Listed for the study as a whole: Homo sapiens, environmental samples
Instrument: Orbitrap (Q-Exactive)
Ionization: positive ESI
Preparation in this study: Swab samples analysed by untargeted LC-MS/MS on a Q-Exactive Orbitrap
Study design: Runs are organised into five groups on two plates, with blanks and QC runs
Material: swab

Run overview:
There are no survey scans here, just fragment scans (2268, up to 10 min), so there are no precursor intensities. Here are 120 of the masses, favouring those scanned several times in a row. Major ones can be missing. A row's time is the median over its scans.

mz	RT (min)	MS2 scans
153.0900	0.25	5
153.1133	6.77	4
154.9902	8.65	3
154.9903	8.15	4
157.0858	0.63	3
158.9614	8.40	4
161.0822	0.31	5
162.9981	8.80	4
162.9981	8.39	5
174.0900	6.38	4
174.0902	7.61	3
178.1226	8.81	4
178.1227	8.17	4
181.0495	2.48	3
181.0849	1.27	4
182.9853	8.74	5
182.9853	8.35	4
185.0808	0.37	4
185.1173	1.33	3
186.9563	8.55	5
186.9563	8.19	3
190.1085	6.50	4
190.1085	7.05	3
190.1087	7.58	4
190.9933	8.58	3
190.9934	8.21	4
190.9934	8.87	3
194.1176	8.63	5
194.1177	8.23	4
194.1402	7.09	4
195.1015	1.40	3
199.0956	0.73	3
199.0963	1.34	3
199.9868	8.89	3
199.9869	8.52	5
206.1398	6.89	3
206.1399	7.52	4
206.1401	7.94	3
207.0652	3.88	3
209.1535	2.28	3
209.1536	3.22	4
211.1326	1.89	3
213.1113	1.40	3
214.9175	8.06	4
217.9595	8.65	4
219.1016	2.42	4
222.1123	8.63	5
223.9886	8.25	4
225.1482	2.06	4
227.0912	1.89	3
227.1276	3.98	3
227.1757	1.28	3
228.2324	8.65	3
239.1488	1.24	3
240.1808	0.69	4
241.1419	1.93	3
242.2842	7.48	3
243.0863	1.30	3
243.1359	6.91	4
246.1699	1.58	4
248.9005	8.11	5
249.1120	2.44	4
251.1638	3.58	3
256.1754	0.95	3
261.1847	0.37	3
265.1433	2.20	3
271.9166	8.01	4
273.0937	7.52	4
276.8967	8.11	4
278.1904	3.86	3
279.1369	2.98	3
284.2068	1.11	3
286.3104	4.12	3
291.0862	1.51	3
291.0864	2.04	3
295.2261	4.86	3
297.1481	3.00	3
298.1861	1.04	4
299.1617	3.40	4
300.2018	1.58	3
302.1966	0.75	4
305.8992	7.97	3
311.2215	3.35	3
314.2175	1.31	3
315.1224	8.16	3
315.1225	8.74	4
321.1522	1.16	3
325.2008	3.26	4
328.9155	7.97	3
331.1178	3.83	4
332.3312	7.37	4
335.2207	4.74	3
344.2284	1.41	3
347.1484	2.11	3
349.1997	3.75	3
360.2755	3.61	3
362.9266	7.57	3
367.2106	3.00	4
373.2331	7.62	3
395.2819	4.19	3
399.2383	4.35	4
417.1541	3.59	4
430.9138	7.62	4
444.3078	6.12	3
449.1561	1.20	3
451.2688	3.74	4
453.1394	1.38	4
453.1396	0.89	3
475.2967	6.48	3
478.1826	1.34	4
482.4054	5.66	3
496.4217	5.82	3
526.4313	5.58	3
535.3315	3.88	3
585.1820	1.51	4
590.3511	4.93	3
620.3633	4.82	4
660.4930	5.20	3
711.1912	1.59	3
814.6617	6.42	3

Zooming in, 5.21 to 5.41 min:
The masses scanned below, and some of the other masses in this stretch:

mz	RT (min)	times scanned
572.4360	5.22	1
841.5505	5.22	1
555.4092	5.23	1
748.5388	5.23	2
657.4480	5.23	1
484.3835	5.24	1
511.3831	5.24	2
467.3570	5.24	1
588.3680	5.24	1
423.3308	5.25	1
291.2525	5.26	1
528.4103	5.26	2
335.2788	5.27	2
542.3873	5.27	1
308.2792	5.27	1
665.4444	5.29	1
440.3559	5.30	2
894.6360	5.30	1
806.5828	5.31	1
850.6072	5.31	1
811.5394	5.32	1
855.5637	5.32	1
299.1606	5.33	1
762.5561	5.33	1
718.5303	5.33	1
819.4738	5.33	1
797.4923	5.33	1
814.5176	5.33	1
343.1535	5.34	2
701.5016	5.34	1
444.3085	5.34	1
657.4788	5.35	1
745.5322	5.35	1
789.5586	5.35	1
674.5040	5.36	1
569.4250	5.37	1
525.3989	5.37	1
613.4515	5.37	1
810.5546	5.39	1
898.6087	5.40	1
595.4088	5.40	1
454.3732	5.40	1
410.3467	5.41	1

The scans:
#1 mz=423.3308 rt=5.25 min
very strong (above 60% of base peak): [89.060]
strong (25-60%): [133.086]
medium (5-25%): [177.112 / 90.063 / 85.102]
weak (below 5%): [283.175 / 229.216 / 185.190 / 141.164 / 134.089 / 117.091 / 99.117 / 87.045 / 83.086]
Tentatively CCCCCCCCCCOCCOCCOCCOCCOCCOCCO or a related isomer (C22H46O7, [M+H]+). Class: Organooxygen compounds.
Peak assignments: 85.102 C6H13+; 89.060 C4H9O2+; 133.086 C6H13O3+; 177.112 C8H17O4+; 283.175 C12H27O7+

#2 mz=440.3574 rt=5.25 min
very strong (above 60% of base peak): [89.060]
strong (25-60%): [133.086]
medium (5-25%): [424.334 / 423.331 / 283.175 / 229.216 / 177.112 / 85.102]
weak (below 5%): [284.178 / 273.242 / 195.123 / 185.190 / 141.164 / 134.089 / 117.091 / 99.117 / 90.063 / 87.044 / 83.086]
Appears at about the same time as scan 1, and the two masses fit one molecule, C22H46O7, as [M+H]+ there and [M+NH4]+ here. Tentatively CCCCCCCCCCOCCOCCOCCOCCOCCOCCO or a related isomer (C22H46O7, [M+NH4]+). Class: Organooxygen compounds.
Possible structures for C22H46O7 [M+NH4]+ (probability): CCCCCCCCCCOCCOCCOCCOCCOCCOCCO, p=40%; CC(C)CCCCCCCOCCOCCOCCOCCOCCOCCO, p=6%; something else, p=54%
Peak assignments: 85.102 C6H13+; 89.060 C4H9O2+; 133.086 C6H13O3+; 177.112 C8H17O4+; 229.216 C14H29O2+; 283.175 C12H27O7+; 423.331 C22H47O7+ loss of NH3

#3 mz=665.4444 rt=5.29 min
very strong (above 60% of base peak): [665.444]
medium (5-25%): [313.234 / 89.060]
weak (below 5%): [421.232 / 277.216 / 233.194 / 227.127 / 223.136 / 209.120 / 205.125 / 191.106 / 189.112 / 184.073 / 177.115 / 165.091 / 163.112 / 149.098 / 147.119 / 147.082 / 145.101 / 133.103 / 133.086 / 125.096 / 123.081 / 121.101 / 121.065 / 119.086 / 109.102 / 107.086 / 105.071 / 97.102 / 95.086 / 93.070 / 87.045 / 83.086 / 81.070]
Ion C32H66NaO12+, likely [M+Na]+ of C32H66O12; structure open. Another ion of the same compound would help confirm this.
Peak assignments: 81.070 C6H9+; 83.086 C6H11+; 87.045 C4H7O2+; 89.060 C4H9O2+; 93.070 C7H9+; 95.086 C7H11+; 97.102 C7H13+; 107.086 C8H11+; 109.102 C8H13+; 119.086 C9H11+; 121.065 C8H9O+; 121.101 C9H13+; 123.081 C8H11O+; 125.096 C8H13O+; 133.086 C6H13O3+; 145.101 C11H13+; 163.112 C11H15O+; 165.091 C10H13O2+; 189.112 C9H17O4+; 191.106 C12H15O2+; 227.127 C12H19O4+; 277.216 C18H29O2+; 313.234 C16H34NaO4+; 665.444 C32H66NaO12+ (precursor)

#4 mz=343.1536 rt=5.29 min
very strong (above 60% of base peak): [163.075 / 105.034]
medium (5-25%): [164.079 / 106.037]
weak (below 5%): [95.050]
[M+H]+ of C20H22O5; best candidate, uncertain: Di(propylene glycol) dibenzoate, CC(COCC(C)OC(=O)c1ccccc1)OC(=O)c1ccccc1. Class: Benzene and substituted derivatives.
Possible structures for C20H22O5 [M+H]+ (probability): Di(propylene glycol) dibenzoate, CC(COCC(C)OC(=O)c1ccccc1)OC(=O)c1ccccc1, p=61%; 2-(2-benzoyloxypropoxy)propyl benzoate, CC(COC(=O)c1ccccc1)OCC(C)OC(=O)c1ccccc1, p=11%; 3-(3-benzoyloxypropoxy)propyl benzoate, O=C(OCCCOCCCOC(=O)c1ccccc1)c1ccccc1, p=10%; 2-(1-benzoyloxypropan-2-yloxy)propyl benzoate, CC(COC(=O)c1ccccc1)OC(C)COC(=O)c1ccccc1, p=9%; something else, p=9%
Peak assignments: 105.034 C7H5O+; 163.075 C10H11O2+

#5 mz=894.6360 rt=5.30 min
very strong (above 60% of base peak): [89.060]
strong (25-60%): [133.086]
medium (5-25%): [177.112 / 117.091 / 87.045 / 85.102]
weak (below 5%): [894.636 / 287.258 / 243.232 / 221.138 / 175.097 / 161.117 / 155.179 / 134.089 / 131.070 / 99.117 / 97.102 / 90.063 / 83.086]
Likely CCCCCCCCCCCOCCOCCOCCOCCOCCOCCOCCOCCOCCOCCOCCOCCOCCOCCOCCOCCO or a close isomer (C43H88O17, [M+NH4]+). Class: Organooxygen compounds.
Peak assignments: 85.102 C6H13+; 87.045 C4H7O2+; 89.060 C4H9O2+; 117.091 C6H13O2+; 131.070 C6H11O3+; 133.086 C6H13O3+; 177.112 C8H17O4+; 243.232 C15H31O2+; 894.636 C43H92NO17+ (precursor)

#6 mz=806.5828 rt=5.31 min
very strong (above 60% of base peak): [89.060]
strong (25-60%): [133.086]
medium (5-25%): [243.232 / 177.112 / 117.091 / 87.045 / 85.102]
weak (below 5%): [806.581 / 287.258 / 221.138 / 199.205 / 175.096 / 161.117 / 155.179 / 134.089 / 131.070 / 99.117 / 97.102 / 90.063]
Tentatively CCCCCCCCCCCOCCOCCOCCOCCOCCOCCOCCOCCOCCOCCOCCOCCOCCOCCO or a related isomer (C39H80O15, [M+NH4]+).
Peak assignments: 85.102 C6H13+; 87.045 C4H7O2+; 89.060 C4H9O2+; 117.091 C6H13O2+; 131.070 C6H11O3+; 133.086 C6H13O3+; 177.112 C8H17O4+; 243.232 C15H31O2+; 806.581 C39H84NO15+ (precursor)

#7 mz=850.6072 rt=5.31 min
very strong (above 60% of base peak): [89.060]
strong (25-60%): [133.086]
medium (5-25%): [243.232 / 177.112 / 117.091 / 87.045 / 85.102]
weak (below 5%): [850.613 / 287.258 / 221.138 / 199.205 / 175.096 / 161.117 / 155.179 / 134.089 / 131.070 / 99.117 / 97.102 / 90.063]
Tentatively CCCCCCCCCCCOCCOCCOCCOCCOCCOCCOCCOCCOCCOCCOCCOCCOCCOCCOCCO or a related isomer (C41H84O16, [M+NH4]+). Class: Organooxygen compounds.
Possible structures for C41H84O16 [M+NH4]+ (probability): CCCCCCCCCCCOCCOCCOCCOCCOCCOCCOCCOCCOCCOCCOCCOCCOCCOCCOCCO, p=40%; something else, p=60%
Peak assignments: 85.102 C6H13+; 87.045 C4H7O2+; 89.060 C4H9O2+; 117.091 C6H13O2+; 131.070 C6H11O3+; 133.086 C6H13O3+; 177.112 C8H17O4+; 243.232 C15H31O2+; 850.613 C41H88NO16+ (precursor)

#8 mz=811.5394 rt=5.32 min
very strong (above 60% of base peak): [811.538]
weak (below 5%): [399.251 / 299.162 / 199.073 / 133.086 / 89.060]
Elutes with scan 6, and together they fit one molecule, C39H80O15, as [M+NH4]+ there and [M+Na]+ here. The ion is then C39H80NaO15+.
Peak assignments: 89.060 C4H9O2+; 133.086 C6H13O3+; 811.538 C39H80NaO15+ (precursor)

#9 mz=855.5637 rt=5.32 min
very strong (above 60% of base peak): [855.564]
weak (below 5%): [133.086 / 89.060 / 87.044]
Comes out with scan 7, and together they fit one molecule, C41H84O16, as [M+NH4]+ there and [M+Na]+ here. The ion is then C41H84NaO16+.
Peak assignments: 87.044 C4H7O2+; 89.060 C4H9O2+; 133.086 C6H13O3+; 855.564 C41H84NaO16+ (precursor)

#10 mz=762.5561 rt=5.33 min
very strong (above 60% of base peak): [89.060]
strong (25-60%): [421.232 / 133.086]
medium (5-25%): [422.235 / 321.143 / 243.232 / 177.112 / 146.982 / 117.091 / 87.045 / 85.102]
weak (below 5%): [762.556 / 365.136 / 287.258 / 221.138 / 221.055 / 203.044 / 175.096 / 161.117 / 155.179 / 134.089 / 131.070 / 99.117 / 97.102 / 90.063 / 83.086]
Tentatively CCCCCCCCCCCOCCOCCOCCOCCOCCOCCOCCOCCOCCOCCOCCOCCOCCO or a related isomer (C37H76O14, [M+NH4]+). Class: Organooxygen compounds.
Possible structures for C37H76O14 [M+NH4]+ (probability): CCCCCCCCCCCOCCOCCOCCOCCOCCOCCOCCOCCOCCOCCOCCOCCOCCO, p=41%; something else, p=59%
Peak assignments: 85.102 C6H13+; 87.045 C4H7O2+; 89.060 C4H9O2+; 117.091 C6H13O2+; 133.086 C6H13O3+; 177.112 C8H17O4+; 243.232 C15H31O2+; 762.556 C37H80NO14+ (precursor)

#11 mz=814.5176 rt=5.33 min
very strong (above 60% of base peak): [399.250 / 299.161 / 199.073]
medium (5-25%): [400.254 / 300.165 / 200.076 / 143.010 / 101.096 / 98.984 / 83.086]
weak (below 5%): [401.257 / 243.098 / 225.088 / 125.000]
Likely Tri(butoxyethyl)phosphate, CCCCOCCOP(=O)(OCCOCCCC)OCCOCCCC (C18H39O7P, [2M+NH4]+). Another ion of the same compound would help confirm this.
Peak assignments: 83.086 C6H11+; 98.984 H4O4P+; 101.096 C6H13O+ (*CCOCCCC); 143.010 C2H8O5P+; 199.073 C6H16O5P+; 299.161 C12H28O6P+ (*OP(=O)(OCCOCCCC)OCCOCCCC); 399.250 C18H40O7P+

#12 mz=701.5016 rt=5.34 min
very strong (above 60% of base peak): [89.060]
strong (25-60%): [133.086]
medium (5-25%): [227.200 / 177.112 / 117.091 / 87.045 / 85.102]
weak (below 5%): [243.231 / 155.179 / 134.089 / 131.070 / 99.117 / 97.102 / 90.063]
Ion formula probably C35H73O13+.
Possible structures for C35H72O13 [M+H]+ (probability): CCCCCCCCCCCOCCOCCOCCOCCOCCOCCOCCOCCOCCOCCOCCOCCO, p=40%; something else, p=60%
Peak assignments: 85.102 C6H13+; 87.045 C4H7O2+; 89.060 C4H9O2+; 117.091 C6H13O2+; 133.086 C6H13O3+; 177.112 C8H17O4+; 227.200 C14H27O2+

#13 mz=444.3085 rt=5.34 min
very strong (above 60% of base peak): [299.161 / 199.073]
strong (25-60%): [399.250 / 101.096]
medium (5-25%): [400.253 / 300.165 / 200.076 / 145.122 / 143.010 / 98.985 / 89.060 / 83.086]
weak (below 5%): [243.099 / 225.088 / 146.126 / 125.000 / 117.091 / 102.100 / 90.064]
Ion C20H47NO7P+, likely [M+NH4]+ of C20H43O7P; structure open.
Possible structures for C20H43O7P [M+NH4]+ (probability): CCCCCCOCCOP(=O)(OCCOCCCC)OCCOCCCC (in silico), p=10%; something else, p=90%
Peak assignments: 83.086 C6H11+; 89.060 C4H9O2+; 98.985 H4O4P+; 101.096 C6H13O+; 125.000 C2H6O4P+; 143.010 C2H8O5P+; 145.122 C8H17O2+; 199.073 C6H16O5P+; 299.161 C12H28O6P+; 399.250 C18H40O7P+ loss of C2H7N

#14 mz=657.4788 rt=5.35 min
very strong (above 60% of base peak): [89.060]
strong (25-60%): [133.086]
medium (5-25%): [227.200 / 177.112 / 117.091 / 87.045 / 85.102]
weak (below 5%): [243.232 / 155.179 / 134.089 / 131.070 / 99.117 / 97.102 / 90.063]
Tentatively CCCCCCCCCCCOCCOCCOCCOCCOCCOCCOCCOCCOCCOCCOCCO or a related isomer (C33H68O12, [M+H]+). Class: Organooxygen compounds.
Peak assignments: 85.102 C6H13+; 87.045 C4H7O2+; 89.060 C4H9O2+; 117.091 C6H13O2+; 133.086 C6H13O3+; 177.112 C8H17O4+; 227.200 C14H27O2+

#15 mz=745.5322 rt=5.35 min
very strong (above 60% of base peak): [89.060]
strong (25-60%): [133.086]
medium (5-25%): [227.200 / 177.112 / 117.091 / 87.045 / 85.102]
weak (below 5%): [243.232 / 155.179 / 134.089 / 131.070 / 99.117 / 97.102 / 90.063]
Appears at about the same time as scan 10, and together they fit one molecule, C37H76O14, as [M+NH4]+ there and [M+H]+ here. That would make the ion C37H77O14+.
Peak assignments: 85.102 C6H13+; 87.045 C4H7O2+; 89.060 C4H9O2+; 117.091 C6H13O2+; 133.086 C6H13O3+; 177.112 C8H17O4+; 227.200 C14H27O2+

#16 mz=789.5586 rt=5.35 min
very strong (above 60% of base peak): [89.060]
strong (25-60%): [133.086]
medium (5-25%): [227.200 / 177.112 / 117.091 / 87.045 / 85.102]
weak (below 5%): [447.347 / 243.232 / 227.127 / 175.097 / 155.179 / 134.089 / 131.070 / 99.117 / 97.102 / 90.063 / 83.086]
Comes out with scan 6, and the two masses fit one molecule, C39H80O15, as [M+NH4]+ there and [M+H]+ here. That would make the ion C39H81O15+.
Possible structures for C39H80O15 [M+H]+ (probability): CCCCCCCCCCCOCCOCCOCCOCCOCCOCCOCCOCCOCCOCCOCCOCCOCCOCCO, p=41%; something else, p=59%
Peak assignments: 85.102 C6H13+; 87.045 C4H7O2+; 89.060 C4H9O2+; 117.091 C6H13O2+; 131.070 C6H11O3+; 133.086 C6H13O3+; 177.112 C8H17O4+; 227.200 C14H27O2+

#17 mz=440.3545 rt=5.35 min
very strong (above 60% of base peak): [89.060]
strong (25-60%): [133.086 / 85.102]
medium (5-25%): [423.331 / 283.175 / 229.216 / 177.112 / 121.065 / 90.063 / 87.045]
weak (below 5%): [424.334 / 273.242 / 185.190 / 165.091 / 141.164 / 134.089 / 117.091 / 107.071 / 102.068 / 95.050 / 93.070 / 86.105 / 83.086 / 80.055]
Elutes with scan 1, and together they fit one molecule, C22H46O7, as [M+H]+ there and [M+NH4]+ here. Without that clue: Fragments with one fitting formula: 133.086 C6H13O3+, 121.065 C8H9O+, 89.060 C4H9O2+, 87.045 C4H7O2+, 85.102 C6H13+. Possible markers: 133.086 (polyethylene glycol unit), 89.060 (polyethylene glycol unit). Formula: undetermined. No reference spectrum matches.

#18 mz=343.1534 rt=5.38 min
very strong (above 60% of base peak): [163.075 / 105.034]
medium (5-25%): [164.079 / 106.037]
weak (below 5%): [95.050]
[M+H]+ of C20H22O5; best candidate, uncertain: Di(propylene glycol) dibenzoate, CC(COCC(C)OC(=O)c1ccccc1)OC(=O)c1ccccc1. Class: Benzene and substituted derivatives.
Possible structures for C20H22O5 [M+H]+ (probability): Di(propylene glycol) dibenzoate, CC(COCC(C)OC(=O)c1ccccc1)OC(=O)c1ccccc1, p=61%; 2-(2-benzoyloxypropoxy)propyl benzoate, CC(COC(=O)c1ccccc1)OCC(C)OC(=O)c1ccccc1, p=11%; 3-(3-benzoyloxypropoxy)propyl benzoate, O=C(OCCCOCCCOC(=O)c1ccccc1)c1ccccc1, p=10%; 2-(1-benzoyloxypropan-2-yloxy)propyl benzoate, CC(COC(=O)c1ccccc1)OC(C)COC(=O)c1ccccc1, p=9%; something else, p=9%
Peak assignments: 105.034 C7H5O+; 163.075 C10H11O2+

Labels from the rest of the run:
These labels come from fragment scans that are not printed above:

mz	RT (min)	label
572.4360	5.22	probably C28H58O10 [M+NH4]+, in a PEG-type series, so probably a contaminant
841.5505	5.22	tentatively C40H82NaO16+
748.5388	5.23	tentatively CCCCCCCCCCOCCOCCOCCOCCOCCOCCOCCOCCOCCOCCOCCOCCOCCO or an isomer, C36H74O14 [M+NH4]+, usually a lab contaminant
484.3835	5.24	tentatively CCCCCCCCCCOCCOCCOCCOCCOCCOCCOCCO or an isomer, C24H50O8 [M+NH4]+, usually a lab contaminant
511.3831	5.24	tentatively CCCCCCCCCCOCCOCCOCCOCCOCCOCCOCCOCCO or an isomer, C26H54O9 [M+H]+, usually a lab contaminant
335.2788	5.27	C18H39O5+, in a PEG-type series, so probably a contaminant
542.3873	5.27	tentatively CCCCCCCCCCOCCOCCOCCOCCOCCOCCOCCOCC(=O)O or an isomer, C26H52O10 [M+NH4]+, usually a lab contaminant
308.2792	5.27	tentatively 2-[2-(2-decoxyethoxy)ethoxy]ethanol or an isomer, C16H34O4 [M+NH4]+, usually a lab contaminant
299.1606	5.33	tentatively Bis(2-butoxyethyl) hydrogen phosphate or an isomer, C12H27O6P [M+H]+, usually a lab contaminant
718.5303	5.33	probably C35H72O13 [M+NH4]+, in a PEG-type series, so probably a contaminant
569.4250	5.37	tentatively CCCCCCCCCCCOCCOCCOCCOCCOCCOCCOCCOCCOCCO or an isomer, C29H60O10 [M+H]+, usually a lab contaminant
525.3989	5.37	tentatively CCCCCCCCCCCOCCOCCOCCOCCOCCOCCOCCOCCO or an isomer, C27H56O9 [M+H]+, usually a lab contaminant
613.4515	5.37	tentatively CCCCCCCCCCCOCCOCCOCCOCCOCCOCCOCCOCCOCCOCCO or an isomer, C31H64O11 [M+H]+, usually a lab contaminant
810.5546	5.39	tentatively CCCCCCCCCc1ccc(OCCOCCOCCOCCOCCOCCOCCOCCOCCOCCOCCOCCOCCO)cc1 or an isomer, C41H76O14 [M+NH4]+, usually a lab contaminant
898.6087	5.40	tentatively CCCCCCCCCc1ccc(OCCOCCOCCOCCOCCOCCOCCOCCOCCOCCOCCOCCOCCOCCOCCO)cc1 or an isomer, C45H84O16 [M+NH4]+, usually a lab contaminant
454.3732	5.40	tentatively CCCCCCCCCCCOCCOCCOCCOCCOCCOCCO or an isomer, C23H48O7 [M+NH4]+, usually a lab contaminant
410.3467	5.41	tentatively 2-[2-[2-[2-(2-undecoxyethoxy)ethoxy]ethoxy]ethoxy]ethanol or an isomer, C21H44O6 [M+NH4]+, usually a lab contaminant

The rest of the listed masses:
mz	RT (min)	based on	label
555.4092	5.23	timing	probably [M+H]+ of the molecule that gives 572.4360 (C28H58O10), in a PEG-type series, so probably a contaminant
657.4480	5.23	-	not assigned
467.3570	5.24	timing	probably [M+H]+ of the molecule that gives 484.3835 (tentatively CCCCCCCCCCOCCOCCOCCOCCOCCOCCOCCO or an isomer), usually a lab contaminant
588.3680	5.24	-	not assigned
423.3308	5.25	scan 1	tentatively CCCCCCCCCCOCCOCCOCCOCCOCCOCCO or an isomer, C22H46O7 [M+H]+, usually a lab contaminant
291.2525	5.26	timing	probably [M+H]+ of the molecule that gives 308.2792 (tentatively 2-[2-(2-decoxyethoxy)ethoxy]ethanol or an isomer), usually a lab contaminant
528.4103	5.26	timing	probably [M+NH4]+ of the molecule that gives 511.3831 (tentatively CCCCCCCCCCOCCOCCOCCOCCOCCOCCOCCOCCO or an isomer), usually a lab contaminant
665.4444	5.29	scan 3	probably C32H66O12 [M+Na]+
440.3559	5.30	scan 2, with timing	probably [M+NH4]+ of the molecule that gives 423.3308 (tentatively CCCCCCCCCCOCCOCCOCCOCCOCCOCCO or an isomer), usually a lab contaminant
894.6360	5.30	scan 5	likely CCCCCCCCCCCOCCOCCOCCOCCOCCOCCOCCOCCOCCOCCOCCOCCOCCOCCOCCOCCO or an isomer, C43H88O17 [M+NH4]+, usually a lab contaminant
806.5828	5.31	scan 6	tentatively CCCCCCCCCCCOCCOCCOCCOCCOCCOCCOCCOCCOCCOCCOCCOCCOCCOCCO or an isomer, C39H80O15 [M+NH4]+, usually a lab contaminant
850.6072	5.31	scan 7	tentatively CCCCCCCCCCCOCCOCCOCCOCCOCCOCCOCCOCCOCCOCCOCCOCCOCCOCCOCCO or an isomer, C41H84O16 [M+NH4]+, usually a lab contaminant
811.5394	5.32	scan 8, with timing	probably [M+Na]+ of the molecule that gives 806.5828 (C39H80O15), usually a lab contaminant
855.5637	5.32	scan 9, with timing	probably [M+Na]+ of the molecule that gives 850.6072 (C41H84O16), usually a lab contaminant
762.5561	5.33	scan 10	tentatively CCCCCCCCCCCOCCOCCOCCOCCOCCOCCOCCOCCOCCOCCOCCOCCOCCO or an isomer, C37H76O14 [M+NH4]+, usually a lab contaminant
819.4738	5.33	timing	probably [2M+Na]+ of the molecule that gives 814.5176 (likely Tri(butoxyethyl)phosphate), usually a lab contaminant
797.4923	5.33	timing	probably [2M+H]+ of the molecule that gives 814.5176 (likely Tri(butoxyethyl)phosphate), usually a lab contaminant
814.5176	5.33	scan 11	likely Tri(butoxyethyl)phosphate, C18H39O7P [2M+NH4]+, usually a lab contaminant
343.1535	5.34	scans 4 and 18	tentatively Di(propylene glycol) dibenzoate, C20H22O5 [M+H]+, usually a lab contaminant
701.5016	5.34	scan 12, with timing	probably [M+H]+ of the molecule that gives 718.5303 (C35H72O13), in a PEG-type series, so probably a contaminant
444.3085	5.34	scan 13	probably C20H43O7P [M+NH4]+
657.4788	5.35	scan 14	tentatively CCCCCCCCCCCOCCOCCOCCOCCOCCOCCOCCOCCOCCOCCOCCO or an isomer, C33H68O12 [M+H]+, usually a lab contaminant
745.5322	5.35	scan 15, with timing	probably [M+H]+ of the molecule that gives 762.5561 (C37H76O14), usually a lab contaminant
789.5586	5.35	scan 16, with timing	probably [M+H]+ of the molecule that gives 806.5828 (C39H80O15), usually a lab contaminant
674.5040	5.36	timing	probably [M+NH4]+ of the molecule that gives 657.4788 (C33H68O12), usually a lab contaminant
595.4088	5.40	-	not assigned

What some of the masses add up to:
- At 5.22 min, 2 masses probably come from one molecule, C28H58O10, in a PEG-type series, so probably a contaminant: 572.4360 [M+NH4]+ and 555.4092 [M+H]+.
- At 5.24 min, 2 masses probably come from one molecule, tentatively CCCCCCCCCCOCCOCCOCCOCCOCCOCCOCCO or an isomer (C24H50O8), usually a lab contaminant: 484.3835 [M+NH4]+ and 467.3570 [M+H]+.
- At 5.24 min, 2 masses probably come from one molecule, tentatively CCCCCCCCCCOCCOCCOCCOCCOCCOCCOCCOCCO or an isomer (C26H54O9), usually a lab contaminant: 511.3831 [M+H]+ and 528.4103 [M+NH4]+.
- At 5.25 min, 2 masses probably come from one molecule, tentatively CCCCCCCCCCOCCOCCOCCOCCOCCOCCO or an isomer (C22H46O7), usually a lab contaminant: 423.3308 [M+H]+ and 440.3559 [M+NH4]+.
- At 5.27 min, 2 masses probably come from one molecule, tentatively 2-[2-(2-decoxyethoxy)ethoxy]ethanol or an isomer (C16H34O4), usually a lab contaminant: 308.2792 [M+NH4]+ and 291.2525 [M+H]+.
- At 5.31 min, 3 masses probably come from one molecule, tentatively CCCCCCCCCCCOCCOCCOCCOCCOCCOCCOCCOCCOCCOCCOCCOCCOCCOCCO or an isomer (C39H80O15), usually a lab contaminant: 806.5828 [M+NH4]+, 789.5586 [M+H]+ and 811.5394 [M+Na]+.
- At 5.31 min, 2 masses probably come from one molecule, tentatively CCCCCCCCCCCOCCOCCOCCOCCOCCOCCOCCOCCOCCOCCOCCOCCOCCOCCOCCO or an isomer (C41H84O16), usually a lab contaminant: 850.6072 [M+NH4]+ and 855.5637 [M+Na]+.
- At 5.33 min, 2 masses probably come from one molecule, tentatively CCCCCCCCCCCOCCOCCOCCOCCOCCOCCOCCOCCOCCOCCOCCOCCOCCO or an isomer (C37H76O14), usually a lab contaminant: 762.5561 [M+NH4]+ and 745.5322 [M+H]+.
- At 5.33 min, 2 masses probably come from one molecule, C35H72O13, in a PEG-type series, so probably a contaminant: 718.5303 [M+NH4]+ and 701.5016 [M+H]+.
- At 5.33 min, 3 masses probably come from one molecule, likely Tri(butoxyethyl)phosphate (C18H39O7P), usually a lab contaminant: 814.5176 [2M+NH4]+, 797.4923 [2M+H]+ and 819.4738 [2M+Na]+.
- At 5.35 min, 2 masses probably come from one molecule, tentatively CCCCCCCCCCCOCCOCCOCCOCCOCCOCCOCCOCCOCCOCCOCCO or an isomer (C33H68O12), usually a lab contaminant: 657.4788 [M+H]+ and 674.5040 [M+NH4]+.